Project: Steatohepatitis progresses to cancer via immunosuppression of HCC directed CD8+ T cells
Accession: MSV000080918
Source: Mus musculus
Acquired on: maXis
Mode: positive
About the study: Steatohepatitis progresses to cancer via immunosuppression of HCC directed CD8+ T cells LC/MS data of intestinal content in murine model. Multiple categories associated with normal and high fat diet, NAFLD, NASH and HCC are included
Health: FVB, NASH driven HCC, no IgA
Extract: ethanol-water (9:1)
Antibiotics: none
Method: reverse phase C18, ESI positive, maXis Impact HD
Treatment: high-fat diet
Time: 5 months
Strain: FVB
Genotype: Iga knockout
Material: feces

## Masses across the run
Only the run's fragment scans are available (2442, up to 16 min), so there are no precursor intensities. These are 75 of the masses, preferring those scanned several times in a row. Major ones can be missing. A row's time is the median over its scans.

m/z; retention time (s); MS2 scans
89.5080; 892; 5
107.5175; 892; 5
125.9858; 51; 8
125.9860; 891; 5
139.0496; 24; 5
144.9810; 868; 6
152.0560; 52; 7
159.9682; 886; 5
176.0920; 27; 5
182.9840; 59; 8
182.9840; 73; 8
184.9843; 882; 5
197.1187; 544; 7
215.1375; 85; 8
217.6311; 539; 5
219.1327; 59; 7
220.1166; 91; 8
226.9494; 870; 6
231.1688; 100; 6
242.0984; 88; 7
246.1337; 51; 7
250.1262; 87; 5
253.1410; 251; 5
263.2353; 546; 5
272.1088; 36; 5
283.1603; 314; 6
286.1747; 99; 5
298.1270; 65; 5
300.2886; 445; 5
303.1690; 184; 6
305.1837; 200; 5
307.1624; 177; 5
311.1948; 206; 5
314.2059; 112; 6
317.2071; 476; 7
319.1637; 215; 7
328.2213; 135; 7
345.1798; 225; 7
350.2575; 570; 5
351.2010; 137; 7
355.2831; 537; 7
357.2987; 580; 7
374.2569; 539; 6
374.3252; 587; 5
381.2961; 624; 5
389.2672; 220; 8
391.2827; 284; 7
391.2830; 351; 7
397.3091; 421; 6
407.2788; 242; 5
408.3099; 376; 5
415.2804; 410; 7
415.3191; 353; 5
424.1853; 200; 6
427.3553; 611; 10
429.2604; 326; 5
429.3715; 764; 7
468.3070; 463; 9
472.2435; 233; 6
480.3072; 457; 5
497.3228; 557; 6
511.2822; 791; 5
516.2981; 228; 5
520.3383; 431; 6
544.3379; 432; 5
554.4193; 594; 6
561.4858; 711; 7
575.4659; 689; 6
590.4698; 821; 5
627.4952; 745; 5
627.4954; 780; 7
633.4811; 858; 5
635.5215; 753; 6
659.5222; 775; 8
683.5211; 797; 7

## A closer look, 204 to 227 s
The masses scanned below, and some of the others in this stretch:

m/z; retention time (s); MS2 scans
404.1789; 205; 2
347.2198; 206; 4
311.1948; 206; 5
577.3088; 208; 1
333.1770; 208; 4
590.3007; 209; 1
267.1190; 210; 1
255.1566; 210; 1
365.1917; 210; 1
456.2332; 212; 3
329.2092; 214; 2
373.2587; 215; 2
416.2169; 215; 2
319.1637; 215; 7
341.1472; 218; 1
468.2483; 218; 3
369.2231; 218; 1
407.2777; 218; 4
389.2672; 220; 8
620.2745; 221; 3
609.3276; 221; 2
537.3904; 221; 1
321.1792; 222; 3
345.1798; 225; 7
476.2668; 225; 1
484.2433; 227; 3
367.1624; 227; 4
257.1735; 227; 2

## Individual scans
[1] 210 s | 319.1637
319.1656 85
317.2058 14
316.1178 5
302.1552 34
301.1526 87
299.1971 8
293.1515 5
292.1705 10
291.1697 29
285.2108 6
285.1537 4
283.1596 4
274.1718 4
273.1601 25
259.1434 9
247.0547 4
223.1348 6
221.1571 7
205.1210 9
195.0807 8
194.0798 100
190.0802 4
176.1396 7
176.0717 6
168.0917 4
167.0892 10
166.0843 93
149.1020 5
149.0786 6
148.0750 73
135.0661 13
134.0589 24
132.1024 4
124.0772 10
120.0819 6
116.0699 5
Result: Ion C17H23N2O4+, likely [M+H]+ of C17H22N2O4; structure open. Estimated probability 0.92.
Peak assignments:
- 116.0699 = C5H10NO2+
- 132.1024 = C6H14NO2+
- 134.0589 = C8H8NO+
- 148.0750 = C9H10NO+
- 166.0843 = C9H12NO2+
- 194.0798 = C10H12NO3+
- 205.1210 = C13H17O2+
- 259.1434 = C15H19N2O2+ (loss of C2H4O2)
- 273.1601 = C16H21N2O2+ (loss of CH2O2)
- 291.1697 = C16H23N2O3+ (loss of CO)
- 301.1526 = C17H21N2O3+ (loss of H2O)
- 319.1656 = precursor

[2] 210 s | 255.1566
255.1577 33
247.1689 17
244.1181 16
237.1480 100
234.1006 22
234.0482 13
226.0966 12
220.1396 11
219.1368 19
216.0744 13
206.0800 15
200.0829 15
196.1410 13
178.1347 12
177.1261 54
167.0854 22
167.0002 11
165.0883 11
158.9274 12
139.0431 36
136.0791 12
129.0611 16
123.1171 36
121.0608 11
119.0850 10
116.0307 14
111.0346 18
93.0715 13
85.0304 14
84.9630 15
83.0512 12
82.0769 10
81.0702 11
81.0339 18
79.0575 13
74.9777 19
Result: Ion formula probably C14H23O4+. A better scan would help confirm this.

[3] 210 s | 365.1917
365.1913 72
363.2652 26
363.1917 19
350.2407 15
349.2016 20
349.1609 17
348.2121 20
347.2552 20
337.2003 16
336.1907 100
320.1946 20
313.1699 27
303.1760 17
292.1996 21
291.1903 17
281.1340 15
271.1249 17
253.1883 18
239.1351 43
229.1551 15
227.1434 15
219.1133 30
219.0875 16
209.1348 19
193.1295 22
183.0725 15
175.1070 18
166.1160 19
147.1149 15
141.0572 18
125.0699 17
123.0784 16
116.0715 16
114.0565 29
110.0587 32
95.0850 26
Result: Mass differences fit C2H2O3 to 291.1903. Low-mass fragments fit 116.0715 C5H10NO2+, 95.0850 C7H11+.

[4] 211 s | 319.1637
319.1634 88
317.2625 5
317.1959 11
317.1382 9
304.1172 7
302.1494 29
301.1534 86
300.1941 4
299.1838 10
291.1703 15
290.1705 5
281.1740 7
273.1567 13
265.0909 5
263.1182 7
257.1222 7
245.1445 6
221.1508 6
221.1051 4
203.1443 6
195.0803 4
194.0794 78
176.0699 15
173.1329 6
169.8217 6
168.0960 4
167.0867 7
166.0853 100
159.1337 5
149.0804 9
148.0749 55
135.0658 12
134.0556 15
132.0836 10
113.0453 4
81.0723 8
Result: Ion C17H23N2O4+, likely [M+H]+ of C17H22N2O4; structure open. Estimated probability 0.91.
Peak assignments:
- 135.0658 = C5H11O4+
- 148.0749 = C9H10NO+
- 166.0853 = C9H12NO2+
- 173.1329 = C13H17+
- 176.0699 = C10H10NO2+
- 194.0794 = C10H12NO3+
- 221.1051 = C15H13N2+
- 221.1508 = C14H21O2+ (loss of C3H2N2O2)
- 273.1567 = C16H21N2O2+ (loss of CH2O2)
- 291.1703 = C16H23N2O3+ (loss of CO)
- 301.1534 = C17H21N2O3+ (loss of H2O)
- 319.1634 = precursor

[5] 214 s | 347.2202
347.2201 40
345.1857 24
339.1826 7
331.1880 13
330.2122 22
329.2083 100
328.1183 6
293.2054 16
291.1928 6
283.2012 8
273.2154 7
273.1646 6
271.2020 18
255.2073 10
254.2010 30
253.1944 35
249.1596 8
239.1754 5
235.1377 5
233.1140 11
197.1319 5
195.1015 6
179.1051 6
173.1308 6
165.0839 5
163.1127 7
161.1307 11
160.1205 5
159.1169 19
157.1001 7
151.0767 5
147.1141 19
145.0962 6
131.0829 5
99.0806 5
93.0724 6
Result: Ion formula C21H31O4+; adduct and structure open. Estimated probability 1.00.
Peak assignments:
- 99.0806 = C6H11O+
- 157.1001 = C12H13+
- 159.1169 = C12H15+
- 161.1307 = C12H17+
- 173.1308 = C13H17+
- 179.1051 = C11H15O2+
- 195.1015 = C11H15O3+
- 197.1319 = C15H17+
- 233.1140 = C14H17O3+
- 253.1944 = C19H25+ (loss of C2H6O4)
- 271.2020 = C19H27O+ (loss of C2H4O3)
- 283.2012 = C20H27O+ (loss of CH2O2 + H2O)
- 291.1928 = C18H27O3+ (loss of C3H4O)
- 329.2083 = C21H29O3+ (loss of H2O)
- 331.1880 = C20H27O4+ (loss of CH4)
- 347.2201 = precursor

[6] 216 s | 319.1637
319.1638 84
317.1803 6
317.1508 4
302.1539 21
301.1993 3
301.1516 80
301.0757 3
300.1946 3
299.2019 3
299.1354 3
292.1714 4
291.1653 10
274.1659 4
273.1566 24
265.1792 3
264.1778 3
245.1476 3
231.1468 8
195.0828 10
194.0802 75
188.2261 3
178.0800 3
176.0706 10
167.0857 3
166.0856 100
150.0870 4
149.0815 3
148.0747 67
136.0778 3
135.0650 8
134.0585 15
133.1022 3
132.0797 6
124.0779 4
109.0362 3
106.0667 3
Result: Ion C17H23N2O4+, likely [M+H]+ of C17H22N2O4; structure open. Estimated probability 0.95.
Peak assignments:
- 132.0797 = C9H10N+
- 134.0585 = C8H8NO+
- 135.0650 = C5H11O4+
- 148.0747 = C9H10NO+
- 166.0856 = C9H12NO2+
- 176.0706 = C10H10NO2+
- 194.0802 = C10H12NO3+
- 231.1468 = C14H19N2O+ (loss of C3H4O3)
- 273.1566 = C16H21N2O2+ (loss of CH2O2)
- 301.1516 = C17H21N2O3+ (loss of H2O)
- 319.1638 = precursor

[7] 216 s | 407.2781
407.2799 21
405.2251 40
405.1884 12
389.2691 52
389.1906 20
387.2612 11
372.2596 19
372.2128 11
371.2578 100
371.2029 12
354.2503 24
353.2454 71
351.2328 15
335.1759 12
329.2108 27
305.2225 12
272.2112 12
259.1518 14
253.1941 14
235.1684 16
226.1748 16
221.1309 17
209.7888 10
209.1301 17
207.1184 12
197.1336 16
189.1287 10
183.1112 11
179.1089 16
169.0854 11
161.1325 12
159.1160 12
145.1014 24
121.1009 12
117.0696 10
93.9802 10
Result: Ion formula C24H39O5+; adduct and structure open. Estimated probability 1.00.
Peak assignments:
- 117.0696 = C9H9+
- 121.1009 = C9H13+
- 145.1014 = C11H13+
- 159.1160 = C12H15+
- 161.1325 = C12H17+
- 169.0854 = C9H13O3+
- 209.1301 = C16H17+
- 221.1309 = C17H17+
- 235.1684 = C15H23O2+
- 259.1518 = C13H23O5+
- 305.2225 = C23H29+
- 329.2108 = C21H29O3+
- 353.2454 = C24H33O2+ (loss of 3 H2O)
- 371.2578 = C24H35O3+ (loss of 2 H2O)
- 389.2691 = C24H37O4+ (loss of H2O)
- 407.2799 = precursor

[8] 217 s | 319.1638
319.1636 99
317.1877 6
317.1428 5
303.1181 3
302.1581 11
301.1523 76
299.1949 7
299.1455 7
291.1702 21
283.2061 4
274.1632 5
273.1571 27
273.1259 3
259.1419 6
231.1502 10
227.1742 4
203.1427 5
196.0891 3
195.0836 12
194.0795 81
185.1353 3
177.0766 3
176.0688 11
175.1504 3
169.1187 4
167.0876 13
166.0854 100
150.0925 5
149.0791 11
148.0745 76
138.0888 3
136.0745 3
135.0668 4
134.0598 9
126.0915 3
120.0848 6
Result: Ion C17H23N2O4+, likely [M+H]+ of C17H22N2O4; structure open. Estimated probability 0.94.
Peak assignments:
- 134.0598 = C8H8NO+
- 148.0745 = C9H10NO+
- 166.0854 = C9H12NO2+
- 176.0688 = C10H10NO2+
- 194.0795 = C10H12NO3+
- 203.1427 = C14H19O+
- 259.1419 = C15H19N2O2+ (loss of C2H4O2)
- 273.1571 = C16H21N2O2+ (loss of CH2O2)
- 291.1702 = C16H23N2O3+ (loss of CO)
- 301.1523 = C17H21N2O3+ (loss of H2O)
- 319.1636 = precursor

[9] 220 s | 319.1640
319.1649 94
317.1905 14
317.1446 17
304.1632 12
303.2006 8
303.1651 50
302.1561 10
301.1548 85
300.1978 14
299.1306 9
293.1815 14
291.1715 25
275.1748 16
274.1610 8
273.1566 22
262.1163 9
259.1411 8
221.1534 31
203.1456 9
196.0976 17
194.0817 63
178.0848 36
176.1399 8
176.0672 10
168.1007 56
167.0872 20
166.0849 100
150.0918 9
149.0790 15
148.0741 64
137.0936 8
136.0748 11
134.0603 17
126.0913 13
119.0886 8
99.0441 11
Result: Ion formula probably C17H23N2O4+. Estimated probability 0.55.
Peak assignments:
- 99.0441 = C5H7O2+
- 126.0913 = C7H12NO+
- 134.0603 = C8H8NO+
- 136.0748 = C8H10NO+
- 148.0741 = C9H10NO+
- 150.0918 = C9H12NO+
- 166.0849 = C9H12NO2+
- 168.1007 = C9H14NO2+
- 178.0848 = C10H12NO2+
- 194.0817 = C10H12NO3+
- 221.1534 = C14H21O2+ (loss of C3H2N2O2)
- 259.1411 = C15H19N2O2+ (loss of C2H4O2)
- 273.1566 = C16H21N2O2+ (loss of CH2O2)
- 275.1748 = C16H23N2O2+ (loss of CO2)
- 301.1548 = C17H21N2O3+ (loss of H2O)
- 319.1649 = precursor
Structure candidates for C17H22N2O4 [M+H]+, most likely first:
- CCc1c(Cc2[nH]c(C(=O)O)c(C)c2CC)[nH]c(C(=O)O)c1C, p=33%
- other, p=67%

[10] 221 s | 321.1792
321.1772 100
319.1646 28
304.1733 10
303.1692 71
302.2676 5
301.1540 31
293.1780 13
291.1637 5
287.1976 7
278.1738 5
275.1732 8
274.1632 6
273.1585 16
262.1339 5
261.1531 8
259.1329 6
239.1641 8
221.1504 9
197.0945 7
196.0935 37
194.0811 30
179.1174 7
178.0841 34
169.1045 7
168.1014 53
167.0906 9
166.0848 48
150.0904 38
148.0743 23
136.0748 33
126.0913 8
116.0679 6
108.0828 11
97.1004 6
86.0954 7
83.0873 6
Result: Ion C17H25N2O4+, likely [M+H]+ of C17H24N2O4; structure open. Estimated probability 0.94.
Peak assignments:
- 86.0954 = C5H12N+
- 97.1004 = C7H13+
- 126.0913 = C7H12NO+
- 136.0748 = C8H10NO+
- 148.0743 = C9H10NO+
- 150.0904 = C9H12NO+
- 166.0848 = C9H12NO2+
- 168.1014 = C9H14NO2+
- 178.0841 = C10H12NO2+
- 179.1174 = C10H15N2O+
- 194.0811 = C10H12NO3+
- 239.1641 = C14H23O3+ (loss of C3H2N2O)
- 259.1329 = C16H19O3+ (loss of CH6N2O)
- 273.1585 = C16H21N2O2+ (loss of CH4O2)
- 275.1732 = C16H23N2O2+ (loss of CH2O2)
- 278.1738 = C16H24NO3+ (loss of HNCO)
- 303.1692 = C17H23N2O3+ (loss of H2O)
- 321.1772 = precursor

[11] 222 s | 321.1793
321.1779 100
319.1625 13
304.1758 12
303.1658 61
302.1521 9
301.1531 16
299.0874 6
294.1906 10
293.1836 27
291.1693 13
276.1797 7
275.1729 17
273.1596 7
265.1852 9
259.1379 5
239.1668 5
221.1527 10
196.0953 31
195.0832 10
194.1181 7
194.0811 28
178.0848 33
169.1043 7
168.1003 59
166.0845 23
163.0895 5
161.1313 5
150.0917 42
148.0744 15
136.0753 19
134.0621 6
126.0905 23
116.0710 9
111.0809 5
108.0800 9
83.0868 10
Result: Ion C17H25N2O4+, likely [M+H]+ of C17H24N2O4; structure open. Estimated probability 0.95.
Peak assignments:
- 108.0800 = C7H10N+
- 111.0809 = C7H11O+
- 116.0710 = C5H10NO2+
- 126.0905 = C7H12NO+
- 136.0753 = C8H10NO+
- 148.0744 = C9H10NO+
- 150.0917 = C9H12NO+
- 161.1313 = C12H17+
- 166.0845 = C9H12NO2+
- 168.1003 = C9H14NO2+
- 178.0848 = C10H12NO2+
- 194.0811 = C10H12NO3+
- 194.1181 = C11H16NO2+
- 196.0953 = C10H14NO3+
- 221.1527 = C14H21O2+
- 273.1596 = C16H21N2O2+ (loss of CH4O2)
- 275.1729 = C16H23N2O2+ (loss of CH2O2)
- 291.1693 = C16H23N2O3+ (loss of CH2O)
- 293.1836 = C16H25N2O3+ (loss of CO)
- 303.1658 = C17H23N2O3+ (loss of H2O)
- 321.1779 = precursor

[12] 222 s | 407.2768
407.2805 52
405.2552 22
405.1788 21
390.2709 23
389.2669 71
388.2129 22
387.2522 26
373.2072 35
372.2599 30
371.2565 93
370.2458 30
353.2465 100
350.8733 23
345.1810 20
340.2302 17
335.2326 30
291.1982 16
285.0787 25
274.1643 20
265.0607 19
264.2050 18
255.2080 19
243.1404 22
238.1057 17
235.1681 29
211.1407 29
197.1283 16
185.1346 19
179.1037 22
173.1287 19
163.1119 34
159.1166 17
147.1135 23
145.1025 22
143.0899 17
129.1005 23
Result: Mass differences fit H2O to 389.2669, 2 H2O to 371.2565, 3 H2O to 353.2465. Low-mass fragments fit 159.1166 C12H15+.

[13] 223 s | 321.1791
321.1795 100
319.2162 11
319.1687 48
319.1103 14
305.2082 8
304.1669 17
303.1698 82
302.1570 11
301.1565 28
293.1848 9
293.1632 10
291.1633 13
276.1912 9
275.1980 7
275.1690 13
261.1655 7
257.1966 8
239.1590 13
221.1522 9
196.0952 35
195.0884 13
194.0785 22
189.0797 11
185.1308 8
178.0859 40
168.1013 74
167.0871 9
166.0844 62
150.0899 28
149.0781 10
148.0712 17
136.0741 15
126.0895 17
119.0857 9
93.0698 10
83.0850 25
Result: Ion formula probably C17H25N2O4+. A better scan would help confirm this. Estimated probability 0.67.
Peak assignments:
- 83.0850 = C6H11+
- 93.0698 = C7H9+
- 119.0857 = C9H11+
- 126.0895 = C7H12NO+
- 136.0741 = C8H10NO+
- 150.0899 = C9H12NO+
- 166.0844 = C9H12NO2+
- 168.1013 = C9H14NO2+
- 178.0859 = C10H12NO2+
- 185.1308 = C14H17+
- 194.0785 = C10H12NO3+
- 196.0952 = C10H14NO3+
- 221.1522 = C14H21O2+
- 293.1848 = C16H25N2O3+ (loss of CO)
- 303.1698 = C17H23N2O3+ (loss of H2O)
- 321.1795 = precursor

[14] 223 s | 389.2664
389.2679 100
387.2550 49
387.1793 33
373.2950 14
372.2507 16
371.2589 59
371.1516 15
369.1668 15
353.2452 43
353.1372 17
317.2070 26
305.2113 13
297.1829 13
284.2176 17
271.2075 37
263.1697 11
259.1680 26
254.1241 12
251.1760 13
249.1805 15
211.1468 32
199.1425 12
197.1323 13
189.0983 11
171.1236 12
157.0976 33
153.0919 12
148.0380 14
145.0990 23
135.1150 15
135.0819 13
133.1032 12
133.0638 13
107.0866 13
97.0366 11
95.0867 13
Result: Ion formula C24H37O4+; adduct and structure open.

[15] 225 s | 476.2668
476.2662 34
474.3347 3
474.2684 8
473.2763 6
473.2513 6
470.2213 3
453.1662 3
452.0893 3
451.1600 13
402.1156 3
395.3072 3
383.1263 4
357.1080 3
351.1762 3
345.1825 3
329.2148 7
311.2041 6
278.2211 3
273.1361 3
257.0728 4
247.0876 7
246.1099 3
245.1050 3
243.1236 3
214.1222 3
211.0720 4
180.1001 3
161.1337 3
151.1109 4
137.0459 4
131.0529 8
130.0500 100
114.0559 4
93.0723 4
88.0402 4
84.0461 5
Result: Ion formula probably C23H42NO7S+. A better scan would help confirm this. Estimated probability 0.71.
Peak assignments:
- 114.0559 = C5H8NO2+
- 130.0500 = C5H8NO3+
- 476.2662 = precursor

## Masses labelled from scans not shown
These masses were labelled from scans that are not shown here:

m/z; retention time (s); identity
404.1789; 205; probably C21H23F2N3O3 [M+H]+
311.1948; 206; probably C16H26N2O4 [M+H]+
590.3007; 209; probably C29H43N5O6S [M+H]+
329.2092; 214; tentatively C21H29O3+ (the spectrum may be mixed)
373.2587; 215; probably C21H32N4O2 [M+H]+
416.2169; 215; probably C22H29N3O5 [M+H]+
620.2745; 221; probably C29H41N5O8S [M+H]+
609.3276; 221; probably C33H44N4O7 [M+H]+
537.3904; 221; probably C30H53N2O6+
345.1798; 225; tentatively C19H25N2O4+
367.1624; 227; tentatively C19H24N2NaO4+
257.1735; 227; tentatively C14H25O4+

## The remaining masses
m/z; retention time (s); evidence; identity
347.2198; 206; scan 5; C21H31O4+
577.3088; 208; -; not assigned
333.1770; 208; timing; probably [M+Na]+ of the molecule that gives 311.1948 (C16H26N2O4)
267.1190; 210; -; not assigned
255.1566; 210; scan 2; tentatively C14H23O4+
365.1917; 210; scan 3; not assigned
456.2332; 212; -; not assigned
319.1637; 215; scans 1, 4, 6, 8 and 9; probably C17H22N2O4 [M+H]+
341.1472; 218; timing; probably [M+Na]+ of the molecule that gives 319.1637 (C17H22N2O4)
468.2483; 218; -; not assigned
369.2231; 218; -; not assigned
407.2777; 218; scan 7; C24H39O5+
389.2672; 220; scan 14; probably C24H37O4+
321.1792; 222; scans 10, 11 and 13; probably C17H24N2O4 [M+H]+
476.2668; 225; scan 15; tentatively C23H42NO7S+
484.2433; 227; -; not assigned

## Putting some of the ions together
- At 206 s, 2 masses probably come from one molecule, C16H26N2O4: 311.1948 [M+H]+ and 333.1770 [M+Na]+.
- At 215 s, 2 masses probably come from one molecule, C17H22N2O4: 319.1637 [M+H]+ and 341.1472 [M+Na]+.